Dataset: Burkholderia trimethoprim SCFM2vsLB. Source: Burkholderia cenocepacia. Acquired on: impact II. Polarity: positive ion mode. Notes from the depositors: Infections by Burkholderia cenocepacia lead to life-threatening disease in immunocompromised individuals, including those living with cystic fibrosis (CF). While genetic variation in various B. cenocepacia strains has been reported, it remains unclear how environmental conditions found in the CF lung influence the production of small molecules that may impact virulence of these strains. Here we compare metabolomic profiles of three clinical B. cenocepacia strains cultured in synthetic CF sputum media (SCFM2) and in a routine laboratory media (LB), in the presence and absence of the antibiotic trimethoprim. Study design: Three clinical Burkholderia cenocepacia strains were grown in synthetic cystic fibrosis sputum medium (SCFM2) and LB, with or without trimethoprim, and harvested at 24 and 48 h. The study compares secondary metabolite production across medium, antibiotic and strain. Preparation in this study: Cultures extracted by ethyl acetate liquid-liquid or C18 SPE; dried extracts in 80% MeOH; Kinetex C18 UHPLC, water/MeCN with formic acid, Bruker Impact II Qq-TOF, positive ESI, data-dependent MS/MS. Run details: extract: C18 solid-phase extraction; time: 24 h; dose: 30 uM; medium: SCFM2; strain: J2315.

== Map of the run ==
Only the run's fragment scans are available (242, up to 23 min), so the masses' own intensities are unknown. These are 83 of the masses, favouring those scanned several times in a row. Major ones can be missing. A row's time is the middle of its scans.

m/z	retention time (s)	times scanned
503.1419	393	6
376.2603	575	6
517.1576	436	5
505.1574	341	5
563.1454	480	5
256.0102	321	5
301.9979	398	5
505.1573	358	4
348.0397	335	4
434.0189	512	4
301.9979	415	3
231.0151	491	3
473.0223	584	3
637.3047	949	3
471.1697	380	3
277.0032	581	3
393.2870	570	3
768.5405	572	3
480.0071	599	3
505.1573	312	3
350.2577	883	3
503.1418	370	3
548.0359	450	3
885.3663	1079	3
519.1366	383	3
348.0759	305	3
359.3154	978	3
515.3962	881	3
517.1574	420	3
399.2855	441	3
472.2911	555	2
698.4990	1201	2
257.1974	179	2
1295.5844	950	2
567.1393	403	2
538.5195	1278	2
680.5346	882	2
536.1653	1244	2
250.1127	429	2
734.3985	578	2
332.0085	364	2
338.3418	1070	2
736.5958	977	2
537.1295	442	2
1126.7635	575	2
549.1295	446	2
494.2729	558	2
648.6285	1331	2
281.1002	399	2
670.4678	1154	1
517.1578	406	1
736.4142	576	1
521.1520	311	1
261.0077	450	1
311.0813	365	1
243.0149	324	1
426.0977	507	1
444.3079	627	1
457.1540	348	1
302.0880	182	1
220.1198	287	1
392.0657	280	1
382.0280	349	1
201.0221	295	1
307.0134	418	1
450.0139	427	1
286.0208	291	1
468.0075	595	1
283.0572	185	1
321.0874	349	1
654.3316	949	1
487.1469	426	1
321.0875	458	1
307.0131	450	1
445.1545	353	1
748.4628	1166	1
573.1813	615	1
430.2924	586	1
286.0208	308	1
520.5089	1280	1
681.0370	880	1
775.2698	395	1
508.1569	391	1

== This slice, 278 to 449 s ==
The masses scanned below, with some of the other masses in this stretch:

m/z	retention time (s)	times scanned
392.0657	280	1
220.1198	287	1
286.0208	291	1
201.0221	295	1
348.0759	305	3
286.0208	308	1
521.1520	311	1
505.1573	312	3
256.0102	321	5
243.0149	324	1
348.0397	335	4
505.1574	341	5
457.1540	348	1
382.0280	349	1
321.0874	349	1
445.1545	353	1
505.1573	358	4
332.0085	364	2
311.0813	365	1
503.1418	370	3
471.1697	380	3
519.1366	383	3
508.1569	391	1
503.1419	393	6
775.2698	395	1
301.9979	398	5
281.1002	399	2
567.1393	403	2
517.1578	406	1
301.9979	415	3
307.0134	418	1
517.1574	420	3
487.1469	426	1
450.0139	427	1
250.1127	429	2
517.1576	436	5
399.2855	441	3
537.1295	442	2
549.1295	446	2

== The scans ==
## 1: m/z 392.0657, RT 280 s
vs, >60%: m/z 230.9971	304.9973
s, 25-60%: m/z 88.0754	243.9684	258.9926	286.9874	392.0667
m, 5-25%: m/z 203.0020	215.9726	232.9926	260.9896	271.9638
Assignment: Fragments with one fitting formula: 88.0754 C4H10NO+. Candidate ion formulas, none certain: C14H20NO8P2+, score 0.34. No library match.

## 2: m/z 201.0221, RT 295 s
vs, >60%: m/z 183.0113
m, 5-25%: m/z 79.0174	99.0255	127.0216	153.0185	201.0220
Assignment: Ion C8H9O4S+, likely [M+H]+ of C8H8O4S; structure open.
Assigned peaks:
  m/z 201.0220 precursor
  m/z 183.0113 C8H7O3S+ loss of H2O
  m/z 153.0185 C7H5O4+ loss of CH4S
  m/z 127.0216 C6H7OS+ loss of C2H2O3
  m/z 99.0255 C5H7S+
  m/z 79.0174 C5H3O+

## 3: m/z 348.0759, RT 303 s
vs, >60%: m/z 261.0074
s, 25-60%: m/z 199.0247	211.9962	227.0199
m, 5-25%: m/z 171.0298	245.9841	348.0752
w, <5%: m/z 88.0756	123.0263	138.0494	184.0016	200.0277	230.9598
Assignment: Best ion formula, uncertain: C14H22NO3S3+.
Assigned peaks:
  m/z 348.0752 precursor
  m/z 261.0074 C10H13O2S3+ loss of C4H9NO
  m/z 227.0199 C10H11O2S2+
  m/z 199.0247 C9H11OS2+
  m/z 171.0298 C8H11S2+

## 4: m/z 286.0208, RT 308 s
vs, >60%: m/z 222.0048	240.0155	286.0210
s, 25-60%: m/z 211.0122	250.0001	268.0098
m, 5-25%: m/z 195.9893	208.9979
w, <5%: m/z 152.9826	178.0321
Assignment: Ion C11H12NO4S2+, likely [M+H]+ of C11H11NO4S2; structure open. This scan alone may not settle the call.
Assigned peaks:
  m/z 286.0210 precursor
  m/z 268.0098 C11H10NO3S2+ loss of H2O
  m/z 250.0001 C11H8NO2S2+ loss of 2 H2O
  m/z 240.0155 C10H10NO2S2+ loss of CH2O2
  m/z 222.0048 C10H8NOS2+ loss of CH2O2 + H2O
  m/z 195.9893 C8H6NOS2+ loss of C3H6O3
  m/z 178.0321 C9H8NOS+
  m/z 152.9826 C7H5S2+
Candidates for C11H11NO4S2 [M+H]+, with the chance of each:
  O=C(O)CC(C(=O)O)c1ccc2c(c1)NC(S)S2, p=9%
  2-(2-sulfanyl-3H-1,3-benzothiazol-2-yl)butanedioic acid, O=C(O)CC(C(=O)O)C1(S)Nc2ccccc2S1, p=3%
  other, p=88%

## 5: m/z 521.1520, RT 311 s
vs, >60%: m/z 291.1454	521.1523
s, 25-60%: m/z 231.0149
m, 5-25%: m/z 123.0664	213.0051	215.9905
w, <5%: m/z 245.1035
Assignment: Candidate ion formulas, none certain: C21H29O15+, score 0.23. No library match.

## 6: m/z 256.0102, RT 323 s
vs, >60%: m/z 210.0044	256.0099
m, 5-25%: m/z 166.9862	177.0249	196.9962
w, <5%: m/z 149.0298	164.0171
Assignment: Ion C10H10NO3S2+, likely [M+H]+ of C10H9NO3S2; structure open. This scan alone may not settle the call.
Assigned peaks:
  m/z 256.0099 precursor
  m/z 210.0044 C9H8NOS2+ loss of CH2O2
Candidates for C10H9NO3S2 [M+H]+, with the chance of each:
  2-[(6-methoxy-1,3-benzothiazol-2-yl)sulfanyl]acetic acid, COc1ccc2nc(SCC(=O)O)sc2c1, p=41%
  2-[(5-methoxy-1,3-benzothiazol-2-yl)sulfanyl]acetic acid, COc1ccc2sc(SCC(=O)O)nc2c1, p=9%
  other, p=50%

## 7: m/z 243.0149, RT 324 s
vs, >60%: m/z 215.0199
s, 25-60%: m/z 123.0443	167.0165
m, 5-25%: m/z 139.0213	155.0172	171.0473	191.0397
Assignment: Precursor loses CO to 215.0199. Candidate ion formulas, none certain: C10H11O3S2+, score 0.69. If right, neutral C10H10O3S2, [M+H]+. Assuming C10H11O3S2+: fragment formulas: 215.0199 C9H11O2S2+, 171.0473 C8H11O2S+, 167.0165 C8H7O2S+, 155.0172 C7H7O2S+, 139.0213 C7H7OS+, 123.0443 C7H7O2+. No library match.

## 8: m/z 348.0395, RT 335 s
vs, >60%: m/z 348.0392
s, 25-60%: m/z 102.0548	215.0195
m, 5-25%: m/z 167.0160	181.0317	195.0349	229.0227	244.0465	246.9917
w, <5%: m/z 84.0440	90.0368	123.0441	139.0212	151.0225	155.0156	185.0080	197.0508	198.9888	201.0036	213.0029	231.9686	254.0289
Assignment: Best ion formula, uncertain: C13H18NO4S3+.
Assigned peaks:
  m/z 348.0392 precursor
  m/z 254.0289 C11H12NO2S2+ loss of C2H6O2S
  m/z 246.9917 C9H11O2S3+
  m/z 215.0195 C9H11O2S2+
  m/z 213.0029 C9H9O2S2+
  m/z 201.0036 C8H9O2S2+
  m/z 198.9888 C8H7O2S2+
  m/z 181.0317 C9H9O2S+
  m/z 167.0160 C8H7O2S+
  m/z 139.0212 C7H7OS+
  m/z 123.0441 C7H7O2+
  m/z 102.0548 C4H8NO2+
  m/z 90.0368 C3H8NS+
  m/z 84.0440 C4H6NO+

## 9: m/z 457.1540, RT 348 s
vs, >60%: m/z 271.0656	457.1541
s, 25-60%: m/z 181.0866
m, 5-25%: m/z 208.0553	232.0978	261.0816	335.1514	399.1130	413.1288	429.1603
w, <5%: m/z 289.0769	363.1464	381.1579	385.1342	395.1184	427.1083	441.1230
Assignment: Ion C22H25N4O5S+, likely [M+H]+ of C22H24N4O5S; structure open.
Assigned peaks:
  m/z 457.1541 precursor
  m/z 429.1603 C21H25N4O4S+ loss of CO
  m/z 413.1288 C20H21N4O4S+ loss of C2H4O
  m/z 399.1130 C19H19N4O4S+ loss of C3H6O
  m/z 395.1184 C20H19N4O3S+ loss of C2H6O2
  m/z 181.0866 C10H13O3+

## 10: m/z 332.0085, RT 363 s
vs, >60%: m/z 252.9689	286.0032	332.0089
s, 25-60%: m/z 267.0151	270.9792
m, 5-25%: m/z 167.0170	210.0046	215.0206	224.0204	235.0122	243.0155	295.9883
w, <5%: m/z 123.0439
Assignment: Best ion formula, uncertain: C12H11KN3O4S+. This ion alone may not settle the call.
Assigned peaks:
  m/z 332.0089 precursor
  m/z 295.9883 C12H7KN3O2S+ loss of 2 H2O
  m/z 286.0032 C11H9KN3O2S+ loss of CH2O2
  m/z 267.0151 C12H8KN2O3+ loss of H3NOS
  m/z 243.0155 C10H8KN2O3+ loss of C2H3NOS
  m/z 235.0122 C8H8KN2O4+ loss of C4H3NS
  m/z 224.0204 C10H7KN3O+
  m/z 215.0206 C9H8KN2O2+
  m/z 210.0046 C9H5KN3O+
  m/z 167.0170 C8H7O2S+
  m/z 123.0439 C7H7O2+

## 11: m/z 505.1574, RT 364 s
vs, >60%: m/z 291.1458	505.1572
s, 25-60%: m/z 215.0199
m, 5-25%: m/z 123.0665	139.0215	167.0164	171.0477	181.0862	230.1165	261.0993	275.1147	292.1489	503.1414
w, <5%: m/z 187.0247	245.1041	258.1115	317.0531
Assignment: Best ion formula, uncertain: C23H29N4O5S2+.
Assigned peaks:
  m/z 505.1572 precursor
  m/z 230.1165 C14H16NO2+
  m/z 181.0862 C10H13O3+
  m/z 171.0477 C8H11O2S+
  m/z 167.0164 C8H7O2S+
  m/z 139.0215 C7H7OS+

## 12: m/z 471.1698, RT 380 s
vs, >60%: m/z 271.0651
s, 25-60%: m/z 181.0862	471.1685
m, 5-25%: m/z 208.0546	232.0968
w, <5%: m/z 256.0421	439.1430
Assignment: Best ion formula, uncertain: C23H27N4O5S+.
Assigned peaks:
  m/z 471.1685 precursor
  m/z 232.0968 C13H14NO3+
  m/z 208.0546 C9H10N3OS+
  m/z 181.0862 C10H13O3+

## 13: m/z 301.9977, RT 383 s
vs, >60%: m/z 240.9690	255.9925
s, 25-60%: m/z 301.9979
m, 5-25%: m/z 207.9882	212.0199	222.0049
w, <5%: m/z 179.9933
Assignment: Reads as metal adduct ion.

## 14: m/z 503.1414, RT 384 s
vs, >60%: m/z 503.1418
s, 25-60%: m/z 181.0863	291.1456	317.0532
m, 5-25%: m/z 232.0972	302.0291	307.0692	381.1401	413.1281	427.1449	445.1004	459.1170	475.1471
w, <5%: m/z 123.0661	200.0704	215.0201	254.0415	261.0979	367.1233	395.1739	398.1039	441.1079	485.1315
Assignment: Ion C23H27N4O5S2+, likely [M+H]+ of C23H26N4O5S2; structure open.
Assigned peaks:
  m/z 503.1418 precursor
  m/z 485.1315 C23H25N4O4S2+ loss of H2O
  m/z 475.1471 C22H27N4O4S2+ loss of CO
  m/z 459.1170 C21H23N4O4S2+ loss of C2H4O
  m/z 445.1004 C20H21N4O4S2+ loss of C3H6O
  m/z 441.1079 C21H21N4O3S2+ loss of C2H6O2
  m/z 254.0415 C10H12N3OS2+
  m/z 232.0972 C13H14NO3+
  m/z 181.0863 C10H13O3+

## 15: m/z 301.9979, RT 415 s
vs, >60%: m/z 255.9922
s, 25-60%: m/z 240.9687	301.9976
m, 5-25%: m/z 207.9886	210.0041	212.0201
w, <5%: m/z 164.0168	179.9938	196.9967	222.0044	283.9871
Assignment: Reads as metal adduct ion.

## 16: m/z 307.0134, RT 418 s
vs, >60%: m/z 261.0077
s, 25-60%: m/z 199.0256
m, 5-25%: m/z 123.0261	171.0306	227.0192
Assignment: [M+H]+ of C11H14O4S3; best candidate, uncertain: CSc1c(O)c(SC)c(SC)c(O)c1CC(=O)O.
Assigned peaks:
  m/z 261.0077 C10H13O2S3+ loss of CH2O2
  m/z 227.0192 C10H11O2S2+ loss of CH4O2S
  m/z 171.0306 C8H11S2+
  m/z 123.0261 C7H7S+
Candidates for C11H14O4S3 [M+H]+, with the chance of each:
  CSc1c(O)c(SC)c(SC)c(O)c1CC(=O)O, p=55%
  other, p=45%

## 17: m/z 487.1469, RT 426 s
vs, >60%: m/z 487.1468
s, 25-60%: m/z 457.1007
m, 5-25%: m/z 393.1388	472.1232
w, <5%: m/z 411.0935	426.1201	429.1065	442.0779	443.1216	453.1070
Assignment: Candidate ion formulas, none certain: C21H27O13+, score 0.29. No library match.

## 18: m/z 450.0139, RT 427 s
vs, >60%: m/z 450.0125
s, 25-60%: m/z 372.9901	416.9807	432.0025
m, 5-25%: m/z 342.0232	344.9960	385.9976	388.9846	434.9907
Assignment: Precursor loses H2O to 432.0025, CH2O2 + H2O to 385.9976. Candidate ion formulas, none certain: C14H12NO16+, score 0.76. Assuming C14H12NO16+: assigned ions: 432.0025 C14H10NO15+, 385.9976 C13H8NO13+. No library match.

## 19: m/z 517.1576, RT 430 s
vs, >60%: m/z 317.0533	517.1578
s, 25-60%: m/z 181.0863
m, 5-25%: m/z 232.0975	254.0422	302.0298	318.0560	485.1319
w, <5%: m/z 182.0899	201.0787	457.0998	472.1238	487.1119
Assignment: Ion C24H29N4O5S2+, likely [M+H]+ of C24H28N4O5S2; structure open.
Assigned peaks:
  m/z 517.1578 precursor
  m/z 485.1319 C23H25N4O4S2+ loss of CH4O
  m/z 302.0298 C15H12NO2S2+
  m/z 181.0863 C10H13O3+

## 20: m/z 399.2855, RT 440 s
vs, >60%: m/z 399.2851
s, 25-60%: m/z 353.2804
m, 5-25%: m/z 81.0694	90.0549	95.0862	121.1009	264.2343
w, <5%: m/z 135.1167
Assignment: Ion C21H39N2O5+, likely [M+H]+ of C21H38N2O5; structure open. Likely class: Carboxylic acids and derivatives.
Assigned peaks:
  m/z 399.2851 precursor
  m/z 353.2804 C20H37N2O3+ loss of CH2O2
  m/z 264.2343 C17H30NO+
  m/z 135.1167 C10H15+
  m/z 121.1009 C9H13+
  m/z 95.0862 C7H11+
  m/z 90.0549 C3H8NO2+
  m/z 81.0694 C6H9+

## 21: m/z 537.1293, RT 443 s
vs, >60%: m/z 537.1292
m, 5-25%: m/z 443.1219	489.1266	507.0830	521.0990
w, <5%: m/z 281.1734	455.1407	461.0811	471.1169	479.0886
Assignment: Precursor loses CH4S to 489.1266. Candidate ion formulas, none certain: C22H25N4O10S+, score 0.09. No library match.

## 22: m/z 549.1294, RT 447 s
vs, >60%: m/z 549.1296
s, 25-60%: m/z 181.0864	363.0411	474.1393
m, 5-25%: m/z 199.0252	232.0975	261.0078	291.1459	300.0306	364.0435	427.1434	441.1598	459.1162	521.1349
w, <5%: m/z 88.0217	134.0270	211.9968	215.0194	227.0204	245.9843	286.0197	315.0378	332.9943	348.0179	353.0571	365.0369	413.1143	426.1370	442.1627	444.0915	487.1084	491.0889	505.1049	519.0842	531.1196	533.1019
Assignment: Best ion formula, uncertain: C24H29N4O5S3+.
Assigned peaks:
  m/z 549.1296 precursor
  m/z 531.1196 C24H27N4O4S3+ loss of H2O
  m/z 521.1349 C23H29N4O4S3+ loss of CO
  m/z 505.1049 C22H25N4O4S3+ loss of C2H4O
  m/z 491.0889 C21H23N4O4S3+ loss of C3H6O
  m/z 181.0864 C10H13O3+
  m/z 134.0270 C4H8NO2S+

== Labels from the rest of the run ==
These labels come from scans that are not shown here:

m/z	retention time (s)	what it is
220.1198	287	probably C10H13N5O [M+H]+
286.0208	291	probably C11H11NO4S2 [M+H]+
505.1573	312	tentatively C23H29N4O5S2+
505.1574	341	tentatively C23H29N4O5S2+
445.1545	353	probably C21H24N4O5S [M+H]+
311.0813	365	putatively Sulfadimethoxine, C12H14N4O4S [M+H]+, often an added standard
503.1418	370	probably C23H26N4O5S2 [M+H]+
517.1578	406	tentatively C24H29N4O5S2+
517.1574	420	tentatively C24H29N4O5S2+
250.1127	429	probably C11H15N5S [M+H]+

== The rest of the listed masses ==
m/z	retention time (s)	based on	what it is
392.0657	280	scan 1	unknown
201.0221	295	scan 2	probably C8H8O4S [M+H]+
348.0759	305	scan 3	tentatively C14H22NO3S3+
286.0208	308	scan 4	probably C11H11NO4S2 [M+H]+
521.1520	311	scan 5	unknown
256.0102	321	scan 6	probably C10H9NO3S2 [M+H]+
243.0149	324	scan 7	unknown
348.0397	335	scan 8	tentatively C13H18NO4S3+
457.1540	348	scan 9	probably C22H24N4O5S [M+H]+
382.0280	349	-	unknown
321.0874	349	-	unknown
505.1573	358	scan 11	tentatively C23H29N4O5S2+
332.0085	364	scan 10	tentatively C12H11KN3O4S+
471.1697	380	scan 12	tentatively C23H27N4O5S+
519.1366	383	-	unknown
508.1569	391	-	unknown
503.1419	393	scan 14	probably C23H26N4O5S2 [M+H]+
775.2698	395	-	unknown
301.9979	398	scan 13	probably a metal adduct ion
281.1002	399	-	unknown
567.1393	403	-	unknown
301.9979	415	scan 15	probably a metal adduct ion
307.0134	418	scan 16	tentatively CSc1c(O)c(SC)c(SC)c(O)c1CC(=O)O, C11H14O4S3 [M+H]+
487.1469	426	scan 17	unknown
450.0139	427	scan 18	unknown
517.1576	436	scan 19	probably C24H28N4O5S2 [M+H]+
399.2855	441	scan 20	probably C21H38N2O5 [M+H]+
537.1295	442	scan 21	unknown
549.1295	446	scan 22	tentatively C24H29N4O5S3+